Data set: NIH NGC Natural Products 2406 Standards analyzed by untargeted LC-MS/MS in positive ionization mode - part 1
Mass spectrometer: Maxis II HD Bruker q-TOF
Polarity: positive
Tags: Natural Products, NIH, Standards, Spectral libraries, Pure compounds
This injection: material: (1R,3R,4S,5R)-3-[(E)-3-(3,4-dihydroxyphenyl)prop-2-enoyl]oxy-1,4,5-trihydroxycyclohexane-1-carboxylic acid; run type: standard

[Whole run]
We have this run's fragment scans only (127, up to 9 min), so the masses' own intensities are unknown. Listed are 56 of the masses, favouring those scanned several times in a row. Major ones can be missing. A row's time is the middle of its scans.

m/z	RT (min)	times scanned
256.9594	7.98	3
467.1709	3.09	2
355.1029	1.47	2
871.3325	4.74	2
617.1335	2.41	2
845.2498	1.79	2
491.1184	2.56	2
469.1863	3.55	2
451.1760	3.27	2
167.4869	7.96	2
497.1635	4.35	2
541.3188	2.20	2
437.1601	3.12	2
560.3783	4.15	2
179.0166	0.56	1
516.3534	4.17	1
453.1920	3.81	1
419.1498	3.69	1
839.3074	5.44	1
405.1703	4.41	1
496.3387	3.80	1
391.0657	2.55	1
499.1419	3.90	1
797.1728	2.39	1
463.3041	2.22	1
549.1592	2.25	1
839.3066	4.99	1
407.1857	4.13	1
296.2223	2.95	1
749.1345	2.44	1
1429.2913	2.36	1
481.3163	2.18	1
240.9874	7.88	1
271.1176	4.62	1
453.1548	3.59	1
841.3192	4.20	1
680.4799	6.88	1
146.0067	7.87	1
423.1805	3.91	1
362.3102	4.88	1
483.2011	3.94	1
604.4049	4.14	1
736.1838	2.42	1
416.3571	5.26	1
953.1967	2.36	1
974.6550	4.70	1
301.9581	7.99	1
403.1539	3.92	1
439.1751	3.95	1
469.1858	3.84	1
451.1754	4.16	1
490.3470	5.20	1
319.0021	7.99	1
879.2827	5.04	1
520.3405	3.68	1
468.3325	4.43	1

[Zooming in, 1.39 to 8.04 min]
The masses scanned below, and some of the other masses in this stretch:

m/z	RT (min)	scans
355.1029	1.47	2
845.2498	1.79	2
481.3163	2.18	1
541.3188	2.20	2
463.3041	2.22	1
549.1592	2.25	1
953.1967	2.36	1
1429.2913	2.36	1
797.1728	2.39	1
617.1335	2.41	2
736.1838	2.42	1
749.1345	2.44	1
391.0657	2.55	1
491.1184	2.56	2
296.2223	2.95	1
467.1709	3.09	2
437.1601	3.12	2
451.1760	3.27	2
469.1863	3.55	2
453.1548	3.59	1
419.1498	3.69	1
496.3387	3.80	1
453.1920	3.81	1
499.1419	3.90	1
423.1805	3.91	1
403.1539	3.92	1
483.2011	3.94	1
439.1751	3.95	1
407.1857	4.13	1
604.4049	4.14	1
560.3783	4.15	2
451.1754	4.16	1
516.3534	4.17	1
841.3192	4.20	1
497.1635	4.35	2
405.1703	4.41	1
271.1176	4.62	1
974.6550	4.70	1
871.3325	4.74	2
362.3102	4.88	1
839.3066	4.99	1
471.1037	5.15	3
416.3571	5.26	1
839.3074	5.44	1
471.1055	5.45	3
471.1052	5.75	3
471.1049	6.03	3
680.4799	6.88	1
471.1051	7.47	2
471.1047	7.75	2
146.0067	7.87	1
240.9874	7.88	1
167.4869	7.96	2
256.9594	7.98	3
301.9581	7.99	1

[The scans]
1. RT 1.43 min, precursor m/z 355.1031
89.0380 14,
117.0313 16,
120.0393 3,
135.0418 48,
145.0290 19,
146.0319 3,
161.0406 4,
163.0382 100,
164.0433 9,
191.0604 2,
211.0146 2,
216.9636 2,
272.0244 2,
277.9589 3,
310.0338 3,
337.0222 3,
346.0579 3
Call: Likely Chlorogenic Acid, O=C(C=Cc1ccc(O)c(O)c1)OC1CC(O)(C(=O)O)CC(O)C1O (C16H18O9, [M+H]+). Likely class: Cinnamic acids and derivatives.
Peak assignments: 89.0380 C7H5+ | 145.0290 C9H5O2+ | 163.0382 C9H7O3+ caffeoyl acylium
Possible structures for C16H18O9 [M+H]+ (probability): Chlorogenic Acid, O=C(C=Cc1ccc(O)c(O)c1)OC1CC(O)(C(=O)O)CC(O)C1O (0.84) | Cryptochlorogenic acid, O=C(C=Cc1ccc(O)c(O)c1)OC1C(O)CC(O)(C(=O)O)CC1O (0.04) | none of these (0.12)

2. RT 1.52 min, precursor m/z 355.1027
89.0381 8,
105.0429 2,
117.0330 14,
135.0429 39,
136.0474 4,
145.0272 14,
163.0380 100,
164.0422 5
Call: Likely Chlorogenic Acid, O=C(C=Cc1ccc(O)c(O)c1)OC1CC(O)(C(=O)O)CC(O)C1O (C16H18O9, [M+H]+). Likely class: Cinnamic acids and derivatives.
Peak assignments: 89.0381 C7H5+ | 117.0330 C8H5O+ | 135.0429 C8H7O2+ from *C=Cc1ccc(O)c(O)c1 | 145.0272 C9H5O2+ | 163.0380 C9H7O3+ caffeoyl acylium
Possible structures for C16H18O9 [M+H]+ (probability): Chlorogenic Acid, O=C(C=Cc1ccc(O)c(O)c1)OC1CC(O)(C(=O)O)CC(O)C1O (0.86) | Cryptochlorogenic acid, O=C(C=Cc1ccc(O)c(O)c1)OC1C(O)CC(O)(C(=O)O)CC1O (0.04) | none of these (0.10)

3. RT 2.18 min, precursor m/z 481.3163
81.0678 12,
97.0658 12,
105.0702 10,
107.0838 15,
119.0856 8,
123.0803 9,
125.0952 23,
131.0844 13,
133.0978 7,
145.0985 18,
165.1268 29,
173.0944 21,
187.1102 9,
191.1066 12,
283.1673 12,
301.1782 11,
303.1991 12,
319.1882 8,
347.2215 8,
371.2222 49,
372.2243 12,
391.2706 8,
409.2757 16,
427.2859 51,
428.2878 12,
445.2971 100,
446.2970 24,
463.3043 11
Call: Likely Ecdysterone, CC(C)(O)CCC(O)C(C)(O)C1CCC2(O)C3=CC(=O)C4CC(O)C(O)CC4(C)C3CCC12C (C27H44O7, [M+H]+). Likely class: Steroids and steroid derivatives.
Peak assignments: 97.0658 C6H9O+ | 105.0702 C8H9+ | 107.0838 C8H11+ | 119.0856 C9H11+ | 123.0803 C8H11O+ | 125.0952 C8H13O+ | 131.0844 C10H11+ | 165.1268 C11H17O+ | 173.0944 C12H13O+ | 187.1102 C13H15O+ | 191.1066 C12H15O2+ | 303.1991 C19H27O3+ | 319.1882 C19H27O4+ from *C1CCC2(O)C3=CC(=O)C4CC(O)C(O)CC4(C)C3CCC12C | 347.2215 C21H31O4+ | 391.2706 C20H39O7+ (loss of C7H6) | 409.2757 C27H37O3+ | 427.2859 C27H39O4+ (loss of 3 H2O) | 445.2971 C27H41O5+ (loss of 2 H2O) | 463.3043 C27H43O6+ (loss of H2O)
Possible structures for C27H44O7 [M+H]+ (probability): Ecdysterone, CC(C)(O)CCC(O)C(C)(O)C1CCC2(O)C3=CC(=O)C4CC(O)C(O)CC4(C)C3CCC12C (0.74) | CC(C)(O)CCC(O)C(C)(O)C1CCC(=O)C23CC(=O)C4CC(O)C(O)CC4(C)C2CCC13C (0.03) | none of these (0.23)

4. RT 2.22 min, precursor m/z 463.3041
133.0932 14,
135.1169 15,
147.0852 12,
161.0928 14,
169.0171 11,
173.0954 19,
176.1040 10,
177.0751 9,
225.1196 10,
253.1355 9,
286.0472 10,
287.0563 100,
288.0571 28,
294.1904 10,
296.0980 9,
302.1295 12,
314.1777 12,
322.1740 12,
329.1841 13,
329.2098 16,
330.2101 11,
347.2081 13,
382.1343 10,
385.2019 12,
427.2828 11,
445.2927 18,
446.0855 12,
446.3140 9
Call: Elutes with scan 3, and together they fit one molecule, C27H44O7, as [M+H]+ there and [M+H-H2O]+ here. So this ion is probably C27H43O6+.

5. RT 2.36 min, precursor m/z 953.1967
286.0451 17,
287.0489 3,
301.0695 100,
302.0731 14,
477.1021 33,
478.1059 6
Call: Tentative composition C44H41O24+.
Peak assignments: 301.0695 C16H13O6+
Possible structures for C22H20O12 [2M+H]+ (probability): Chrysoeriol glucuronide, COc1cc(-c2cc(=O)c3c(O)cc(OC4OC(C(=O)O)C(O)C(O)C4O)cc3o2)ccc1O (0.10) | Diosmetin 7-glucuronide, COc1ccc(-c2cc(=O)c3c(O)cc(OC4OC(C(=O)O)C(O)C(O)C4O)cc3o2)cc1O (0.06) | 6-O-Methylscutellarin, COc1c(OC2OC(C(=O)O)C(O)C(O)C2O)cc2oc(-c3ccc(O)cc3)cc(=O)c2c1O (0.05) | none of these (0.79)

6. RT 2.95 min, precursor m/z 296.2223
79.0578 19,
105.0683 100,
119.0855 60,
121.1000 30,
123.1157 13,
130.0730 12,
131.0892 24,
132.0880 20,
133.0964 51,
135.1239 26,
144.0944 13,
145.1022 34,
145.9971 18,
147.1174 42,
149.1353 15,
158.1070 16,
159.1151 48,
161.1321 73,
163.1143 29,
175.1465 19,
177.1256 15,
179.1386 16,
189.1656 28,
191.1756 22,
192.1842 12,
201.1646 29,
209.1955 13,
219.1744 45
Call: Tentative composition C17H30NO3+.
Peak assignments: 105.0683 C8H9+ | 119.0855 C9H11+ | 121.1000 C9H13+ | 123.1157 C9H15+ | 145.1022 C11H13+ | 147.1174 C11H15+ | 159.1151 C12H15+ | 161.1321 C12H17+ | 175.1465 C13H19+ | 177.1256 C12H17O+ | 189.1656 C14H21+ | 201.1646 C15H21+ | 219.1744 C15H23O+ (loss of C2H7NO2)
Possible structures for C17H26O3 [M+NH4]+ (probability): C=C(C)C1CC(OC(C)=O)C2(C)CCC(=O)C(C)C2C1 (0.10) | C=C(C)C1CC2=C(C)C(O)CCC2(C)C(OC(C)=O)C1 (0.07) | none of these (0.83)

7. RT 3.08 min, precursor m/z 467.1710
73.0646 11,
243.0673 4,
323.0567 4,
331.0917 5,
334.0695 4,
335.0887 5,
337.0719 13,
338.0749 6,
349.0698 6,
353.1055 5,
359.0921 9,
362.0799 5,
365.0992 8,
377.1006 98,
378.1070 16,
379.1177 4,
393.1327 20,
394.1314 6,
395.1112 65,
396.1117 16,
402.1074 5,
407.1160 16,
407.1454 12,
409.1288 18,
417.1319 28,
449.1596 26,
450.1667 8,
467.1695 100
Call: Tentative composition C26H27O8+.
Peak assignments: 73.0646 C4H9O+ | 243.0673 C14H11O4+ | 323.0567 C18H11O6+ | 335.0887 C20H15O5+ | 337.0719 C19H13O6+ | 349.0698 C20H13O6+ | 353.1055 C20H17O6+ | 365.0992 C21H17O6+ | 377.1006 C22H17O6+ (loss of C4H10O2) | 379.1177 C22H19O6+ (loss of C4H8O2) | 393.1327 C23H21O6+ (loss of C3H6O2) | 395.1112 C22H19O7+ (loss of C4H8O) | 407.1160 C23H19O7+ (loss of C3H8O) | 407.1454 C24H23O6+ (loss of C2H4O2) | 409.1288 C23H21O7+ (loss of C3H6O) | 417.1319 C25H21O6+ | 449.1596 C26H25O7+ (loss of H2O) | 467.1695 C26H27O8+ (precursor)

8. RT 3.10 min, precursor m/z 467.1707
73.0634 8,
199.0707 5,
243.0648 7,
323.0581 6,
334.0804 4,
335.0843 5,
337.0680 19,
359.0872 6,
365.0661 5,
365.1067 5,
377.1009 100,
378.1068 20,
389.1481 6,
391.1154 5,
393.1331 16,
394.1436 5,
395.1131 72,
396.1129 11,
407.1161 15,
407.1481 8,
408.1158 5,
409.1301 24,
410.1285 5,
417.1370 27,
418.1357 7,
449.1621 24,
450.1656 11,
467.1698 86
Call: Tentative composition C26H27O8+.
Peak assignments: 73.0634 C4H9O+ | 243.0648 C14H11O4+ | 323.0581 C18H11O6+ | 337.0680 C19H13O6+ | 365.0661 C20H13O7+ | 377.1009 C22H17O6+ (loss of C4H10O2) | 391.1154 C23H19O6+ (loss of C3H8O2) | 393.1331 C23H21O6+ (loss of C3H6O2) | 395.1131 C22H19O7+ (loss of C4H8O) | 407.1161 C23H19O7+ (loss of C3H8O) | 407.1481 C24H23O6+ (loss of C2H4O2) | 409.1301 C23H21O7+ (loss of C3H6O) | 417.1370 C25H21O6+ | 449.1621 C26H25O7+ (loss of H2O) | 467.1698 C26H27O8+ (precursor)

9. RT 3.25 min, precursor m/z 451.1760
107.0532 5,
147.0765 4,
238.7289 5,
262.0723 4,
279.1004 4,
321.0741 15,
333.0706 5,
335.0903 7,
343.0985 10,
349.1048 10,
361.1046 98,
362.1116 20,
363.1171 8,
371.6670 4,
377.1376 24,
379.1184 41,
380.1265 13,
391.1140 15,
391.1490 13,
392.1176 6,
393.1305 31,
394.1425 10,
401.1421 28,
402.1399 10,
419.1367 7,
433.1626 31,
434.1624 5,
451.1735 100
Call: Tentative composition C26H27O7+.
Peak assignments: 279.1004 C18H15O3+ | 321.0741 C19H13O5+ | 335.0903 C20H15O5+ | 349.1048 C21H17O5+ | 361.1046 C22H17O5+ (loss of C4H10O2) | 377.1376 C23H21O5+ (loss of C3H6O2) | 379.1184 C22H19O6+ (loss of C4H8O) | 391.1140 C23H19O6+ (loss of C3H8O) | 393.1305 C23H21O6+ (loss of C3H6O) | 401.1421 C25H21O5+ | 433.1626 C26H25O6+ (loss of H2O) | 451.1735 C26H27O7+ (precursor)
Possible structures (probability): COC1c2c3c(c4occ(-c5ccc(O)cc5)c(=O)c4c2OC1C(C)(C)O)C=CC(C)(C)O3 as [M+H]+ (in silico) (0.07) | COC1C(c2c3c(c(O)c4c(=O)c(-c5ccc(O)cc5)coc24)C=CC(C)(C)O3)OC1(C)C as [M+H]+ (in silico) (0.05) | Erythraddison i, COC(c1c2c(c(O)c3c(=O)c(-c4ccc(O)cc4)coc13)C=CC(C)(C)O2)C(O)C(C)(C)O as [M+H-H2O]+ (0.03) | COC(c1c2c(c(O)c3c(=O)c(-c4ccc(O)cc4)coc13)C=CC(C)(C)O2)C1OC1(C)C as [M+H]+ (in silico) (0.03) | none of these (0.82)

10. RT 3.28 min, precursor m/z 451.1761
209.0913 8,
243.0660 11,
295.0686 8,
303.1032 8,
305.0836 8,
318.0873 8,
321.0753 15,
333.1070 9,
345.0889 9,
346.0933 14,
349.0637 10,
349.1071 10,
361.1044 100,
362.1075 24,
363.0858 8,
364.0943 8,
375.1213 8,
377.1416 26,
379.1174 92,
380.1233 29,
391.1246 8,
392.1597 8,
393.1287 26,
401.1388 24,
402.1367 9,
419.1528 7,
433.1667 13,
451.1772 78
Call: Tentative composition C26H27O7+.
Peak assignments: 243.0660 C14H11O4+ | 303.1032 C20H15O3+ | 305.0836 C19H13O4+ | 321.0753 C19H13O5+ | 349.1071 C21H17O5+ | 361.1044 C22H17O5+ (loss of C4H10O2) | 363.0858 C21H15O6+ (loss of C5H12O) | 375.1213 C23H19O5+ (loss of C3H8O2) | 377.1416 C23H21O5+ (loss of C3H6O2) | 379.1174 C22H19O6+ (loss of C4H8O) | 393.1287 C23H21O6+ (loss of C3H6O) | 401.1388 C25H21O5+ | 419.1528 C25H23O6+ (loss of CH4O) | 433.1667 C26H25O6+ (loss of H2O) | 451.1772 C26H27O7+ (precursor)
Possible structures for C26H26O7 [M+H]+ (probability): COc1ccc(-c2coc3c4c(c(CC5OC5(C)C)c(O)c3c2=O)OC(C)(C)C=C4)cc1O (0.10) | COc1cc(-c2coc3c4c(c(CC5OC5(C)C)c(O)c3c2=O)OC(C)(C)C=C4)ccc1O (0.04) | COc1ccc(-c2coc3c4c(c(CC5OC5(C)C)c(O)c3c2=O)OC(C)(C)C2OC42)cc1 (0.04) | none of these (0.82)

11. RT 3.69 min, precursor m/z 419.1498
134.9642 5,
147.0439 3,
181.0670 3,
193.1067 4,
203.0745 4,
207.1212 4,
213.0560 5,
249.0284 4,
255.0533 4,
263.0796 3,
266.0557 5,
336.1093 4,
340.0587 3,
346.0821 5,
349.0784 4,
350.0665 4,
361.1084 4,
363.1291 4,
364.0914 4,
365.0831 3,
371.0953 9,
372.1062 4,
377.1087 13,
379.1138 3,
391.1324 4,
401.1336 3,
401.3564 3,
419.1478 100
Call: Tentative composition C25H23O6+. Another ion of the same compound would help confirm this.

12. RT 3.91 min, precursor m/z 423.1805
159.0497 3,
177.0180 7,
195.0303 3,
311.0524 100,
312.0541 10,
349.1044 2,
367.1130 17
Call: Likely 8-prenylluteone, CC(C)=CCc1c(O)c(CC=C(C)C)c2occ(-c3ccc(O)cc3O)c(=O)c2c1O or a close isomer (C25H26O6, [M+H]+). Likely class: Isoflavonoids.
Peak assignments: 177.0180 C9H5O4+ | 311.0524 C17H11O6+
Possible structures for C25H26O6 [M+H]+ (probability): 8-prenylluteone, CC(C)=CCc1c(O)c(CC=C(C)C)c2occ(-c3ccc(O)cc3O)c(=O)c2c1O (0.26) | CC(C)=CCc1c(O)c(CC=C(C)C)c2occ(-c3ccc(O)c(O)c3)c(=O)c2c1O (0.04) | none of these (0.70)

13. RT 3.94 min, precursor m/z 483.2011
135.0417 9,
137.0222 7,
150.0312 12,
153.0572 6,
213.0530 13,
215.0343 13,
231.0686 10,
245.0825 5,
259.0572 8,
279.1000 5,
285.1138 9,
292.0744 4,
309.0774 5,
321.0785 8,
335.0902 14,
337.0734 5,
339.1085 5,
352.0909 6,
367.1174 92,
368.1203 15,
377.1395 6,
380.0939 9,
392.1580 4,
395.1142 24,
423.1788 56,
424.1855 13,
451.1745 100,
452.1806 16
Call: Tentative composition C27H31O8+.
Peak assignments: 137.0222 C7H5O3+ | 213.0530 C13H9O3+ | 215.0343 C12H7O4+ | 245.0825 C14H13O4+ | 279.1000 C18H15O3+ | 285.1138 C17H17O4+ | 309.0774 C18H13O5+ | 321.0785 C19H13O5+ | 335.0902 C20H15O5+ | 337.0734 C19H13O6+ | 339.1085 C16H19O8+ | 367.1174 C21H19O6+ | 377.1395 C23H21O5+ | 395.1142 C22H19O7+ (loss of C5H12O) | 423.1788 C25H27O6+ (loss of C2H4O2) | 451.1745 C26H27O7+ (loss of CH4O)

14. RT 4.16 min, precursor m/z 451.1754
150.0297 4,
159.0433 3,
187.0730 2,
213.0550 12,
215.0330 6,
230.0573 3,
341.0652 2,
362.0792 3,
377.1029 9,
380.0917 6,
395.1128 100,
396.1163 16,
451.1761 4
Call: Likely formula C26H26O7 ([M+H]+, ion C26H27O7+). Likely class: Isoflavonoids.
Peak assignments: 213.0550 C13H9O3+ | 215.0330 C12H7O4+ | 377.1029 C22H17O6+ (loss of C4H10O) | 395.1128 C22H19O7+ (loss of C4H8) | 451.1761 C26H27O7+ (precursor)

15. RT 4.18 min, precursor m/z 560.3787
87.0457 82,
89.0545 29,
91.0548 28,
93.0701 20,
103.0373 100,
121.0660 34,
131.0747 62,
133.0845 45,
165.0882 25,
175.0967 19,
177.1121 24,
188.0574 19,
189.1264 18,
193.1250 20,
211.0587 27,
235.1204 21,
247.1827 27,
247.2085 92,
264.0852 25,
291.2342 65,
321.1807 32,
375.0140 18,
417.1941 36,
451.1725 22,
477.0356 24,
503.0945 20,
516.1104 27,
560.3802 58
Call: The ion is C29H54NO9+. A better scan would help confirm this.
Peak assignments: 87.0457 C4H7O2+ | 91.0548 C7H7+ | 93.0701 C7H9+ | 103.0373 C4H7O3+ | 121.0660 C8H9O+ | 133.0845 C6H13O3+ | 175.0967 C8H15O4+ | 177.1121 C8H17O4+ | 188.0574 C7H10NO5+ | 189.1264 C13H17O+ | 211.0587 C10H11O5+ | 247.2085 C17H27O+ | 264.0852 C13H14NO5+ | 291.2342 C19H31O2+ | 560.3802 C29H54NO9+ (precursor)

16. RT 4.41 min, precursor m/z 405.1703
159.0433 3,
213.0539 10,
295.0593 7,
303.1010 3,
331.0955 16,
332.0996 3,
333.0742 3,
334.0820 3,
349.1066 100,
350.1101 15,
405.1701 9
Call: Likely osajin, CC(C)=CCc1c2c(c3occ(-c4ccc(O)cc4)c(=O)c3c1O)C=CC(C)(C)O2 or a close isomer (C25H24O5, [M+H]+). Likely class: Isoflavonoids.
Peak assignments: 213.0539 C13H9O3+ | 295.0593 C17H11O5+ | 331.0955 C21H15O4+ (loss of C4H10O) | 349.1066 C21H17O5+ (loss of C4H8) | 405.1701 C25H25O5+ (precursor)
Possible structures for C25H24O5 [M+H]+ (probability): osajin, CC(C)=CCc1c2c(c3occ(-c4ccc(O)cc4)c(=O)c3c1O)C=CC(C)(C)O2 (0.46) | Warangalone, CC(C)=CCc1c2c(c(O)c3c(=O)c(-c4ccc(O)cc4)coc13)C=CC(C)(C)O2 (0.03) | none of these (0.51)

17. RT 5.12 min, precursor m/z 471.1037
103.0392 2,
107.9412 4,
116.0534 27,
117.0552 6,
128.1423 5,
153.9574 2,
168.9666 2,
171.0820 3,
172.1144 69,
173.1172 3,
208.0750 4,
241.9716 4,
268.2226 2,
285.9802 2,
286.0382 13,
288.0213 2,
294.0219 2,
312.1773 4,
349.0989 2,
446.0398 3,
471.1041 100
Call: Probably not a sample metabolite as such: aluminium adduct ion, AlC17H25O12Na+.

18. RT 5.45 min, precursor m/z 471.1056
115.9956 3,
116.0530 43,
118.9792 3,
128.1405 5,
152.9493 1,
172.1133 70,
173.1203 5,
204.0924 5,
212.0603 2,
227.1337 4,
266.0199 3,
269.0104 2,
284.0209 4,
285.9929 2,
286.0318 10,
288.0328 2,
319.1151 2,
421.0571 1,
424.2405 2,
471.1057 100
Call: Probably not a sample metabolite as such: aluminium adduct ion, AlC17H25O12Na+.

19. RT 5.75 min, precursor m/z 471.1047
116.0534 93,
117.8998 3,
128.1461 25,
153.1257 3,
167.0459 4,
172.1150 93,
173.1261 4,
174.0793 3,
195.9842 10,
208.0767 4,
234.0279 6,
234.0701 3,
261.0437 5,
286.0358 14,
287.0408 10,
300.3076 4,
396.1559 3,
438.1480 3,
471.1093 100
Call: Probably not a sample metabolite as such: aluminium adduct ion, AlC17H25O12Na+.

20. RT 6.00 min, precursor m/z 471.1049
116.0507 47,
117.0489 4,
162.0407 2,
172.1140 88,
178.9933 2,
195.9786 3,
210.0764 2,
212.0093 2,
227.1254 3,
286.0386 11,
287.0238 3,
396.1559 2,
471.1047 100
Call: Probably not a sample metabolite as such: aluminium adduct ion, AlC17H25O12Na+.

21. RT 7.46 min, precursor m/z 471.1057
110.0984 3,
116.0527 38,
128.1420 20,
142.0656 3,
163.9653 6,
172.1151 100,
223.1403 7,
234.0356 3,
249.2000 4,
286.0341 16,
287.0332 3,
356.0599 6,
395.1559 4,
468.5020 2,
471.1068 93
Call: Probably not a sample metabolite as such: aluminium adduct ion, AlC17H25O12Na+.

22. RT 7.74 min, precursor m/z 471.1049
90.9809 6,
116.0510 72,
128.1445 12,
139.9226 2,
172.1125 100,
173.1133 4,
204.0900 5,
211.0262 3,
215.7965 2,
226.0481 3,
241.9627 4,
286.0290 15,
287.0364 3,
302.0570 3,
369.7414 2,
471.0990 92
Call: Probably not a sample metabolite as such: aluminium adduct ion, AlC17H25O12Na+.

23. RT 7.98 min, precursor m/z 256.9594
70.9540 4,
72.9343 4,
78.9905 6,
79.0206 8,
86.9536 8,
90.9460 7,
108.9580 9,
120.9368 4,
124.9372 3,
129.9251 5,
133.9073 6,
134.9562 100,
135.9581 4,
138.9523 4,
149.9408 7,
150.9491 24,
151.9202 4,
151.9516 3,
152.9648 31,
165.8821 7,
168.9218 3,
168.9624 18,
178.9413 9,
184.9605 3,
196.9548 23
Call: Likely inorganic or metal-containing ion.

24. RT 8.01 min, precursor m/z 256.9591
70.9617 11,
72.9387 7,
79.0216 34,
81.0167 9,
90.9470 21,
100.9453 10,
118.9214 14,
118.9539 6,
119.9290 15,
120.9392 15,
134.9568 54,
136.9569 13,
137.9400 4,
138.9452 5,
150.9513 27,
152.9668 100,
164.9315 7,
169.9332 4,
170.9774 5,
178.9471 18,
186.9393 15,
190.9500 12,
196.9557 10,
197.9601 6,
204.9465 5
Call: Likely inorganic or metal-containing ion.

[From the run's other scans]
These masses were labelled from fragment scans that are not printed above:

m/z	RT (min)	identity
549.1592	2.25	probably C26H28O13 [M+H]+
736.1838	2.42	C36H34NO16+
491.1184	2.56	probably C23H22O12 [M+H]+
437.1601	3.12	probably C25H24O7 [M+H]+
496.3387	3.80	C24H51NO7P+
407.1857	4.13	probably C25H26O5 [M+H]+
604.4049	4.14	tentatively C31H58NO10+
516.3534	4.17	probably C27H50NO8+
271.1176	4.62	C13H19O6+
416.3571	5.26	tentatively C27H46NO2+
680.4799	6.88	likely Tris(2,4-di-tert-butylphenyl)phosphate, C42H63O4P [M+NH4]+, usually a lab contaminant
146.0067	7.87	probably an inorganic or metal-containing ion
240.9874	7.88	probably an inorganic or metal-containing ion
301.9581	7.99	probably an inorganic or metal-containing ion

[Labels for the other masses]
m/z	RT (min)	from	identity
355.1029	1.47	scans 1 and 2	likely Chlorogenic Acid, C16H18O9 [M+H]+
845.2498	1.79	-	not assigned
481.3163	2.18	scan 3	likely Ecdysterone, C27H44O7 [M+H]+
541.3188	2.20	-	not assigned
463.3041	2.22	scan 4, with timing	probably [M+H-H2O]+ of the molecule that gives 481.3163 (likely Ecdysterone)
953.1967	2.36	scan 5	tentatively C44H41O24+
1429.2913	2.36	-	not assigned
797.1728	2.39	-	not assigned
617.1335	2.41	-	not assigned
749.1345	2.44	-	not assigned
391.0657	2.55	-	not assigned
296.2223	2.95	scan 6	tentatively C17H30NO3+
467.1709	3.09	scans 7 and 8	tentatively C26H27O8+
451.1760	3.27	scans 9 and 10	tentatively C26H27O7+
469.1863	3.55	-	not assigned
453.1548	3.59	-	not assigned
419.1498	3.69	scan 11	tentatively C25H23O6+
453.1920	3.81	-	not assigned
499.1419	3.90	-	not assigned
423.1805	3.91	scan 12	likely 8-prenylluteone or an isomer, C25H26O6 [M+H]+
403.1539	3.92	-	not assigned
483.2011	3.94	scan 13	tentatively C27H31O8+
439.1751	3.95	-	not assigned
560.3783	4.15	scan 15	probably C29H54NO9+
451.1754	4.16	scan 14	probably C26H26O7 [M+H]+
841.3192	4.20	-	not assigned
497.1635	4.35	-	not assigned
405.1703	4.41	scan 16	likely osajin or an isomer, C25H24O5 [M+H]+
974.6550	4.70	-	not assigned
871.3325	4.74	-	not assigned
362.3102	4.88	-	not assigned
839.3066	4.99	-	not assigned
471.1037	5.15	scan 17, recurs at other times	probably an aluminium adduct ion (perhaps background, or a peak's tail)
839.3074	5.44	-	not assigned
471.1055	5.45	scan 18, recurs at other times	probably an aluminium adduct ion (perhaps background, or a peak's tail)
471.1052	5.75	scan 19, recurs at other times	probably an aluminium adduct ion (perhaps background, or a peak's tail)
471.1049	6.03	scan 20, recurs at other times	probably an aluminium adduct ion (perhaps background, or a peak's tail)
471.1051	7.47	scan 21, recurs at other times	probably an aluminium adduct ion (perhaps background, or a peak's tail)
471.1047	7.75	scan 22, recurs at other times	probably an aluminium adduct ion (perhaps background, or a peak's tail)
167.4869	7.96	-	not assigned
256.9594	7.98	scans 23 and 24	probably an inorganic or metal-containing ion

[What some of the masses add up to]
- At 2.18 min, 2 masses probably come from one molecule, likely Ecdysterone (C27H44O7): 481.3163 [M+H]+ and 463.3041 [M+H-H2O]+.